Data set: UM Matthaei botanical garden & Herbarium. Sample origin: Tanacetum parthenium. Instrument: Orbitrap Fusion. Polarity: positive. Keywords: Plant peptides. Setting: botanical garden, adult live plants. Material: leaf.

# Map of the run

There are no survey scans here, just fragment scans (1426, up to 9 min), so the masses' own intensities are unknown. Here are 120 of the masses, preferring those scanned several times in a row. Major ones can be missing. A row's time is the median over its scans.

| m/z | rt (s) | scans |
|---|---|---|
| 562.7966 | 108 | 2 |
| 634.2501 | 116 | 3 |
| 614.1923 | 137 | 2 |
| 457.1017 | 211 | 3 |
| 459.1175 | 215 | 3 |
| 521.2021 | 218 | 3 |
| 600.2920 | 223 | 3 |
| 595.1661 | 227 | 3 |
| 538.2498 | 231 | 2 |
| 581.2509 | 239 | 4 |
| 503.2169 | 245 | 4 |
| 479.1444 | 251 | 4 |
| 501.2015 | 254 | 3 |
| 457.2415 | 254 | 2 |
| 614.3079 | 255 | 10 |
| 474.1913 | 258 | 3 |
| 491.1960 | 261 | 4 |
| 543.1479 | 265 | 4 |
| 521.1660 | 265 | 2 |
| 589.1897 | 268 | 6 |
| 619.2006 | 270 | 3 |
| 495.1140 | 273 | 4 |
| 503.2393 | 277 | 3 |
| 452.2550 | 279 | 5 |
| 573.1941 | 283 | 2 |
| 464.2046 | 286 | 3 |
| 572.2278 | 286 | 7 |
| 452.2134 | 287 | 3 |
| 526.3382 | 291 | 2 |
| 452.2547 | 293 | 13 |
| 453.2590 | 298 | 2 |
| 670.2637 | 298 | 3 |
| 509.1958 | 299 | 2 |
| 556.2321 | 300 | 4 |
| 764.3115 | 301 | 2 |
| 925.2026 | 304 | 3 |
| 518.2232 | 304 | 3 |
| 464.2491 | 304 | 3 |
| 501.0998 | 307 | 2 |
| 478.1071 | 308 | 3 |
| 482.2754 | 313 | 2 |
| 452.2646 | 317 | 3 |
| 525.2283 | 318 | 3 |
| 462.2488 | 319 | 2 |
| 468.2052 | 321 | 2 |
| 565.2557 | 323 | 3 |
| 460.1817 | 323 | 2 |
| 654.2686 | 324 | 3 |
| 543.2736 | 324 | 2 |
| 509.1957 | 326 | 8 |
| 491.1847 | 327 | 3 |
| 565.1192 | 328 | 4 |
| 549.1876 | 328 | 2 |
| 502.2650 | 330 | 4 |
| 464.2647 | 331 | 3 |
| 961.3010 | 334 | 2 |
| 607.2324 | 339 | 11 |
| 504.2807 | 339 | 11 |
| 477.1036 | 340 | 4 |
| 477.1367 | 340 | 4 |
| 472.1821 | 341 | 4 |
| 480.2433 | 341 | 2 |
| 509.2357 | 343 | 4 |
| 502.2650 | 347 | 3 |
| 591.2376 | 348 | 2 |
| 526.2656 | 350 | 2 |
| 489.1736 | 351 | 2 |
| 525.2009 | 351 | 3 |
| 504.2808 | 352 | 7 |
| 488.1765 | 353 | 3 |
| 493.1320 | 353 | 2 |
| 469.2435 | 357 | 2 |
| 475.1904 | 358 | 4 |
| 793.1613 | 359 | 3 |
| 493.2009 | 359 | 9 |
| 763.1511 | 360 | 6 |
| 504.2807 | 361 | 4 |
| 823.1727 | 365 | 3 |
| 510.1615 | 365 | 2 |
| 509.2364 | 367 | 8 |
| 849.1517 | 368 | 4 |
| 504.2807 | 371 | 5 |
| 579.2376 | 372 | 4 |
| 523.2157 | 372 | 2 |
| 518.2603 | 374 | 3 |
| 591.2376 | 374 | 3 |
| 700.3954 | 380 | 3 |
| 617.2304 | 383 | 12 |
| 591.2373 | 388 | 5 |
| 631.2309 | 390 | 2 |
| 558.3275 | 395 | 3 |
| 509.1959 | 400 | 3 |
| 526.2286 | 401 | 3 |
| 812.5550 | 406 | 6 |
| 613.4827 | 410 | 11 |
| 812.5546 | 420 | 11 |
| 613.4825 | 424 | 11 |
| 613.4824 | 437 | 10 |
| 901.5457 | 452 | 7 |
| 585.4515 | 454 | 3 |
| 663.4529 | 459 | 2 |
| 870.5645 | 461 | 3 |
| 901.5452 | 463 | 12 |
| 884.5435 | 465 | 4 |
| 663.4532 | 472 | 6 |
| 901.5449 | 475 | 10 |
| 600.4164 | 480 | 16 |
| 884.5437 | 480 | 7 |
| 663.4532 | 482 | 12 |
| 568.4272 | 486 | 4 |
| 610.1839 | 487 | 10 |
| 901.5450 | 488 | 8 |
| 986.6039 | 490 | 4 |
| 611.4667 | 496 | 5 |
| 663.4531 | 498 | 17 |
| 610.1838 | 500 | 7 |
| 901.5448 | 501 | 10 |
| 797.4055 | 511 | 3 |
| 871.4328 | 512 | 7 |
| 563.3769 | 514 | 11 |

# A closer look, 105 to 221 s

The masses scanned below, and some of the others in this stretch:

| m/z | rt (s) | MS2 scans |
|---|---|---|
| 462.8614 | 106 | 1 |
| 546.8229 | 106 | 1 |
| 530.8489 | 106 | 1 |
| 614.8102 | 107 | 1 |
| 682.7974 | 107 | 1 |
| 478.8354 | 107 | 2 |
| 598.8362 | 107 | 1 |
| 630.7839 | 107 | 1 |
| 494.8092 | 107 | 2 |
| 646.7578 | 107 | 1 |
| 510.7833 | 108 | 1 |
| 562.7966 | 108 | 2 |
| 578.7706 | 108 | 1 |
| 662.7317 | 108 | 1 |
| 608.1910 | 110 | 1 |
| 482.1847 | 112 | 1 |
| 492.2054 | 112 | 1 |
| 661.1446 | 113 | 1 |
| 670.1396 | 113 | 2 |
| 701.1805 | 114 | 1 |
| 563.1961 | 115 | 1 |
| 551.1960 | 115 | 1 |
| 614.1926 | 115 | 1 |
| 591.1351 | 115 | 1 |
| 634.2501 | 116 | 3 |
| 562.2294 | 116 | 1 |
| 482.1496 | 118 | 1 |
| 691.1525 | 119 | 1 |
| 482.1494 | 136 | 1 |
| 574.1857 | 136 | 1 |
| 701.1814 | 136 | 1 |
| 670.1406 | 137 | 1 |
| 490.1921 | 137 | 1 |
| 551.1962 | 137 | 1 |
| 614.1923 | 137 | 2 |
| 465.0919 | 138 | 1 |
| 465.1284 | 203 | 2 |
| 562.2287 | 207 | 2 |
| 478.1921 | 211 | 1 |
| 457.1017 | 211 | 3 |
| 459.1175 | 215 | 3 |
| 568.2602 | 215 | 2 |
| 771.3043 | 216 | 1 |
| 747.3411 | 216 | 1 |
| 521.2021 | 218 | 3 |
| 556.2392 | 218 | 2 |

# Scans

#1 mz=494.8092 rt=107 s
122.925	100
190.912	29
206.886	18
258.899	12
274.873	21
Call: Likely inorganic or metal-containing ion. Confidence 0.80.

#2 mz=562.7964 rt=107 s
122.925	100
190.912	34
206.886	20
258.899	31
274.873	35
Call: Likely inorganic or metal-containing ion. Confidence 0.80.

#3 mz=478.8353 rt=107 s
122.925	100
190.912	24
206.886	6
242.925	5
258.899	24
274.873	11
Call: Likely inorganic or metal-containing ion. Confidence 0.80.

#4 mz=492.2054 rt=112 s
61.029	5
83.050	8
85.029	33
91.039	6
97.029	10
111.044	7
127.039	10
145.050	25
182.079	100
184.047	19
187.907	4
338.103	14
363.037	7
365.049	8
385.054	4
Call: Small ions: 127.039 C6H7O3+, 111.044 C6H7O2+, 97.029 C5H5O2+, 91.039 C3H7O3+, 85.029 C4H5O2+, 83.050 C5H7O+.

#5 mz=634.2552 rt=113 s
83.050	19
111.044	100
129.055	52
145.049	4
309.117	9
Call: Tentative composition C24H44NO18+. Confidence 0.73.
Peak assignments: m/z 83.050 C5H7O+; m/z 111.044 C6H7O2+; m/z 129.055 C6H9O3+; m/z 145.049 C6H9O4+; m/z 309.117 C12H21O9+

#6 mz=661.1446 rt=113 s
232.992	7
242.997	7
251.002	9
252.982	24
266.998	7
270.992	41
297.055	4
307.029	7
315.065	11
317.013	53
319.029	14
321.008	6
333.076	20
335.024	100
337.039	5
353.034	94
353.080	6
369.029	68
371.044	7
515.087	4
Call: Ranked ion formulas (unconfirmed): C23H33O22+, score 0.73. The first would be C23H32O22 as [M+H]+. Under C23H33O22+: assigned ions: 515.087 C17H23O18+, 371.044 C11H15O14+, 369.029 C11H13O14+, 353.034 C11H13O13+, 337.039 C11H13O12+, 335.024 C11H11O12+, 333.076 C20H13O5+, 321.008 C10H9O12+, 319.029 C11H11O11+, 317.013 C11H9O11+, 315.065 C20H11O4+, 307.029 C10H11O11+, 266.998 C7H7O11+, 252.982 C6H5O11+, 251.002 C7H7O10+.

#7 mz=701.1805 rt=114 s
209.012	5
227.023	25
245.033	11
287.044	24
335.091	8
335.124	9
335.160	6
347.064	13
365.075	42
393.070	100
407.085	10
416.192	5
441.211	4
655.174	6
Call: Ranked ion formulas (unconfirmed): C25H38N2O19P+, score 0.22.

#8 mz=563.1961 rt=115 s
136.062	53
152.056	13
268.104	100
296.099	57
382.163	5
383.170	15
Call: Tentative composition C21H27N10O9+. Confidence 0.63.
Peak assignments: m/z 136.062 C5H6N5+
Ranked candidates for C21H26N10O9 [M+H]+: COC(OC1C(O)C(CO)OC1n1cnc2c(N)ncnc21)C1OC(n2cnc3c(=O)[nH]c(N)nc32)C(O)C1O (0.42); Nc1nc2c(ncn2C2OC(COCOC3C(O)C(CO)OC3n3cnc4c(N)ncnc43)C(O)C2O)c(=O)[nH]1 (0.06); something else (0.52)

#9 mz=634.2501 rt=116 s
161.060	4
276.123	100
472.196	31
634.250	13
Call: Tentative composition C31H40NO13+. A better scan would help confirm this. Confidence 0.72.
Peak assignments: m/z 161.060 C10H9O2+; m/z 276.123 C15H18NO4+; m/z 472.196 C25H30NO8+ (loss of C6H10O5); m/z 634.250 precursor

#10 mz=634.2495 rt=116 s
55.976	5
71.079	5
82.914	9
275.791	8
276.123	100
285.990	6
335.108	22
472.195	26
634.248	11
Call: Tentative composition C31H40NO13+. A better scan would help confirm this. Confidence 0.72.
Peak assignments: m/z 276.123 C15H18NO4+; m/z 335.108 C24H15O2+; m/z 634.248 precursor

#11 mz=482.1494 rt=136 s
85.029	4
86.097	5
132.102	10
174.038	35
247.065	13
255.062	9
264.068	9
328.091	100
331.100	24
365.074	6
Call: Small ions: 132.102 C6H14NO2+, 86.097 C5H12N+.

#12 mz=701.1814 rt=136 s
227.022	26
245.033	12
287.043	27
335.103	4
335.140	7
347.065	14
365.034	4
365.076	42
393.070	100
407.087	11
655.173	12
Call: Ranked ion formulas (unconfirmed): C25H38N2O19P+, score 0.10.

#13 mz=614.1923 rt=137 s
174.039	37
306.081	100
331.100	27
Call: Tentative composition C21H37NNaO18+. This ion alone may not settle the call. Confidence 0.68.
Peak assignments: m/z 306.081 C9H17NNaO9+; m/z 331.100 C12H20NaO9+

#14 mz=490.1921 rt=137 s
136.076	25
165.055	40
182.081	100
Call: Composition C21H32NO12+; not identified further. Confidence 0.96.
Peak assignments: m/z 136.076 C8H10NO+; m/z 165.055 C9H9O3+; m/z 182.081 C9H12NO3+

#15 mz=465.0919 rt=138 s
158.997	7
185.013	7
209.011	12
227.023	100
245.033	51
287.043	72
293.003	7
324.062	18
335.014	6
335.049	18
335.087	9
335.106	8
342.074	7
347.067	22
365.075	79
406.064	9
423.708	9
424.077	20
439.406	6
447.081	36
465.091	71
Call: Neutral losses: H2O to 447.081. Ranked ion formulas (unconfirmed): C15H21N4O11S+, score 0.13.

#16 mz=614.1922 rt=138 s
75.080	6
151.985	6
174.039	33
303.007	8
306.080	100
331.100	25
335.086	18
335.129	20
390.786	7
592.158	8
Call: Tentative composition C21H37NNaO18+. This ion alone may not settle the call. Confidence 0.63.
Peak assignments: m/z 75.080 C4H11O+; m/z 306.080 C9H17NNaO9+; m/z 331.100 C12H20NaO9+; m/z 335.086 C12H17NO10+•; m/z 335.129 C21H19O4+

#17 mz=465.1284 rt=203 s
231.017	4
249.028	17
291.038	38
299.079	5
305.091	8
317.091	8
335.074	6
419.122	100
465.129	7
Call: Likely metal adduct ion. Confidence 0.65.

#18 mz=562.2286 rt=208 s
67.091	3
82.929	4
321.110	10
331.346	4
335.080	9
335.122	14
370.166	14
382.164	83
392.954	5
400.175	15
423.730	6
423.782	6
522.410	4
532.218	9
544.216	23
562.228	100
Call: C28H36NO11+; most likely C28H35NO11 as [M+H]+. No structure assigned. Confidence 0.86.
Peak assignments: m/z 335.122 C13H21NO9+•; m/z 370.166 C21H24NO5+ (loss of C7H12O6); m/z 382.164 C22H24NO5+ (loss of C6H12O6); m/z 400.175 C22H26NO6+ (loss of C6H10O5); m/z 532.218 C27H34NO10+ (loss of CH2O); m/z 544.216 C28H34NO10+ (loss of H2O); m/z 562.228 precursor

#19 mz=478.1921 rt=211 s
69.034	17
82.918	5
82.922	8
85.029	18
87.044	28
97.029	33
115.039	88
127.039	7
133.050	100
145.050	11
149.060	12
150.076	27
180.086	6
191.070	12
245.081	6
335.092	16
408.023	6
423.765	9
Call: Composition C20H32NO12+; not identified further. Confidence 1.00.
Peak assignments: m/z 69.034 C4H5O+; m/z 85.029 C4H5O2+; m/z 87.044 C4H7O2+; m/z 97.029 C5H5O2+; m/z 115.039 C5H7O3+; m/z 127.039 C6H7O3+; m/z 133.050 C5H9O4+; m/z 145.050 C6H9O4+; m/z 149.060 C9H9O2+; m/z 150.076 C5H12NO4+; m/z 180.086 C6H14NO5+; m/z 191.070 C11H11O3+; m/z 245.081 C14H13O4+

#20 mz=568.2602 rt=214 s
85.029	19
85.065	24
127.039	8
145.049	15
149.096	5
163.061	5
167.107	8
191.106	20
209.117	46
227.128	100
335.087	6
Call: C24H42NO14+; most likely C24H38O14 as [M+NH4]+. No structure assigned. Confidence 0.99. Class: Fatty Acyls.
Peak assignments: m/z 85.029 C4H5O2+; m/z 85.065 C5H9O+; m/z 127.039 C6H7O3+; m/z 145.049 C6H9O4+; m/z 149.096 C10H13O+; m/z 163.061 C6H11O5+; m/z 167.107 C10H15O2+; m/z 191.106 C12H15O2+; m/z 209.117 C12H17O3+; m/z 227.128 C12H19O4+
Ranked candidates for C24H38O14 [M+NH4]+: O=C(O)CC1CCC(=O)C1CC=CCCOC1OC(COC2OC(CO)C(O)C(O)C2O)C(O)C(O)C1O (in silico) (0.06); O=C(O)CC1CCC(=O)C1CC=CCCOC1OC(CO)C(O)C(O)C1OC1OC(CO)C(O)C(O)C1O (in silico) (0.04); CC=CC(CC1C(=O)CCC1CC(=O)O)OC1OC(CO)C(OC2OC(CO)C(O)C(O)C2O)C(O)C1O (0.03); something else (0.87)

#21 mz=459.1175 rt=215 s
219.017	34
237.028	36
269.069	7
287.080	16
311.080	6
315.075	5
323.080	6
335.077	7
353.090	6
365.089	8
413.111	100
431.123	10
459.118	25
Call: Likely metal adduct ion. Confidence 0.70.

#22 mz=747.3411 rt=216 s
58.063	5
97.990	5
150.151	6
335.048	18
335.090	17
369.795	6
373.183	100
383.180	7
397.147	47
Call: Ranked ion formulas (unconfirmed): C33H56NaO17+, score 0.41.

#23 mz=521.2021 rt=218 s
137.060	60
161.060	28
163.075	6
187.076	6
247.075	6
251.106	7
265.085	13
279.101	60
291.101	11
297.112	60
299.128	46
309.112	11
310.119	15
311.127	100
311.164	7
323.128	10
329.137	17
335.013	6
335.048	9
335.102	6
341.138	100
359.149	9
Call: Composition C26H33O11+; not identified further. Confidence 1.00.
Peak assignments: m/z 137.060 C8H9O2+; m/z 161.060 C10H9O2+; m/z 163.075 C10H11O2+; m/z 187.076 C12H11O2+; m/z 247.075 C17H11O2+; m/z 251.106 C17H15O2+; m/z 265.085 C17H13O3+; m/z 279.101 C18H15O3+; m/z 297.112 C18H17O4+; m/z 299.128 C18H19O4+; m/z 309.112 C19H17O4+; m/z 310.119 C19H18O4+•; m/z 311.127 C19H19O4+; m/z 311.164 C20H23O3+; m/z 323.128 C20H19O4+ (loss of C6H14O7); m/z 329.137 C19H21O5+ (loss of C7H12O6); m/z 341.138 C20H21O5+ (loss of C6H12O6); m/z 359.149 C20H23O6+ (loss of C6H10O5)
Ranked candidates for C26H32O11 [M+H]+: Dehydrodiconiferyl alcohol 4-O-beta-D-glucopyranoside, COc1cc(C2Oc3c(OC)cc(C=CCO)cc3C2CO)ccc1OC1OC(CO)C(O)C(O)C1O (0.11); something else (0.89)

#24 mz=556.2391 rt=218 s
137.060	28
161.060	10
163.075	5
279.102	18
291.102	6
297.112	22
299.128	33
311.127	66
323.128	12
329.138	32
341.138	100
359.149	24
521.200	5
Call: Composition C26H38NO12+; not identified further. Much of the strong signal is not assigned to this ion.

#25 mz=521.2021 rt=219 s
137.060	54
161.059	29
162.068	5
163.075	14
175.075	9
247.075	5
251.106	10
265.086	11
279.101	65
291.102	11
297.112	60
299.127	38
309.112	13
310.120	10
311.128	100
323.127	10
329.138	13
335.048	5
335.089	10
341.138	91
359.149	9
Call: Composition C26H33O11+; not identified further. Confidence 1.00.
Peak assignments: m/z 137.060 C8H9O2+; m/z 161.059 C10H9O2+; m/z 163.075 C10H11O2+; m/z 175.075 C11H11O2+; m/z 247.075 C17H11O2+; m/z 251.106 C17H15O2+; m/z 265.086 C17H13O3+; m/z 279.101 C18H15O3+; m/z 297.112 C18H17O4+; m/z 299.127 C18H19O4+; m/z 309.112 C19H17O4+; m/z 310.120 C19H18O4+•; m/z 311.128 C19H19O4+; m/z 323.127 C20H19O4+ (loss of C6H14O7); m/z 329.138 C19H21O5+ (loss of C7H12O6); m/z 341.138 C20H21O5+ (loss of C6H12O6); m/z 359.149 C20H23O6+ (loss of C6H10O5)
Ranked candidates for C26H32O11 [M+H]+: Dehydrodiconiferyl alcohol 4-O-beta-D-glucopyranoside, COc1cc(C2Oc3c(OC)cc(C=CCO)cc3C2CO)ccc1OC1OC(CO)C(O)C(O)C1O (0.11); something else (0.89)

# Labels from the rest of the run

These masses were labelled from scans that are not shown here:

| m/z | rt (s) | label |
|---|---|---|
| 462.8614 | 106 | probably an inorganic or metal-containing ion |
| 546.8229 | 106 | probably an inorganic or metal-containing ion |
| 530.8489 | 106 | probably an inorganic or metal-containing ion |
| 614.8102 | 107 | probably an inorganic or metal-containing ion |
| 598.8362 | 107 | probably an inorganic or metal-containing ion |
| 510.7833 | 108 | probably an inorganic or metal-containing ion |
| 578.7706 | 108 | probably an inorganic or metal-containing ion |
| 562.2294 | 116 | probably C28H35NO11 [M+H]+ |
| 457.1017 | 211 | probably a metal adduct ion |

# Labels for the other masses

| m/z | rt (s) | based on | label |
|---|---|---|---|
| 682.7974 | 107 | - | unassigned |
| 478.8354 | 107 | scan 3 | probably an inorganic or metal-containing ion |
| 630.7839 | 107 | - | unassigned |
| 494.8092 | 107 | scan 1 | probably an inorganic or metal-containing ion |
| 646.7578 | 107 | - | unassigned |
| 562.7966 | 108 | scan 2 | probably an inorganic or metal-containing ion |
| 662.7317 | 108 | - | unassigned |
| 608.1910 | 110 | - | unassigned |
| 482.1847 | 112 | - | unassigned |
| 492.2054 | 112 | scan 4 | unassigned |
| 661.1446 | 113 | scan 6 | unassigned |
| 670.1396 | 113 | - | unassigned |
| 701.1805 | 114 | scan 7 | unassigned |
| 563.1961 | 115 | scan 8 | tentatively C21H27N10O9+ |
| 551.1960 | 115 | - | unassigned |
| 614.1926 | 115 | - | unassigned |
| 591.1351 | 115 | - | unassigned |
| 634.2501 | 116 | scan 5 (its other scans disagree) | tentatively C24H44NO18+ |
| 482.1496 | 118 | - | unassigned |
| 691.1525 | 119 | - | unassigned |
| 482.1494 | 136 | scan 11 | unassigned |
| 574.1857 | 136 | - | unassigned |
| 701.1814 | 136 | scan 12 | unassigned |
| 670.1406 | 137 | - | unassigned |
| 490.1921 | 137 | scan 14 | C21H32NO12+ |
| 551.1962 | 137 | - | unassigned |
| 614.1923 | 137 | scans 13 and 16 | tentatively C21H37NNaO18+ |
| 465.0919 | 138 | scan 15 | unassigned |
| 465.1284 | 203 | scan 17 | probably a metal adduct ion |
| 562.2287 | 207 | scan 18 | probably C28H35NO11 [M+H]+ |
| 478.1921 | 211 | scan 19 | C20H32NO12+ |
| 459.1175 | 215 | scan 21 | probably a metal adduct ion |
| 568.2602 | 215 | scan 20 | probably C24H38O14 [M+NH4]+ |
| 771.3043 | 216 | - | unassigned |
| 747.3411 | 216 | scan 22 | unassigned |
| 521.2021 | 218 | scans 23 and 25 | C26H33O11+ |
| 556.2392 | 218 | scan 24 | probably C26H38NO12+ (the spectrum may be mixed) |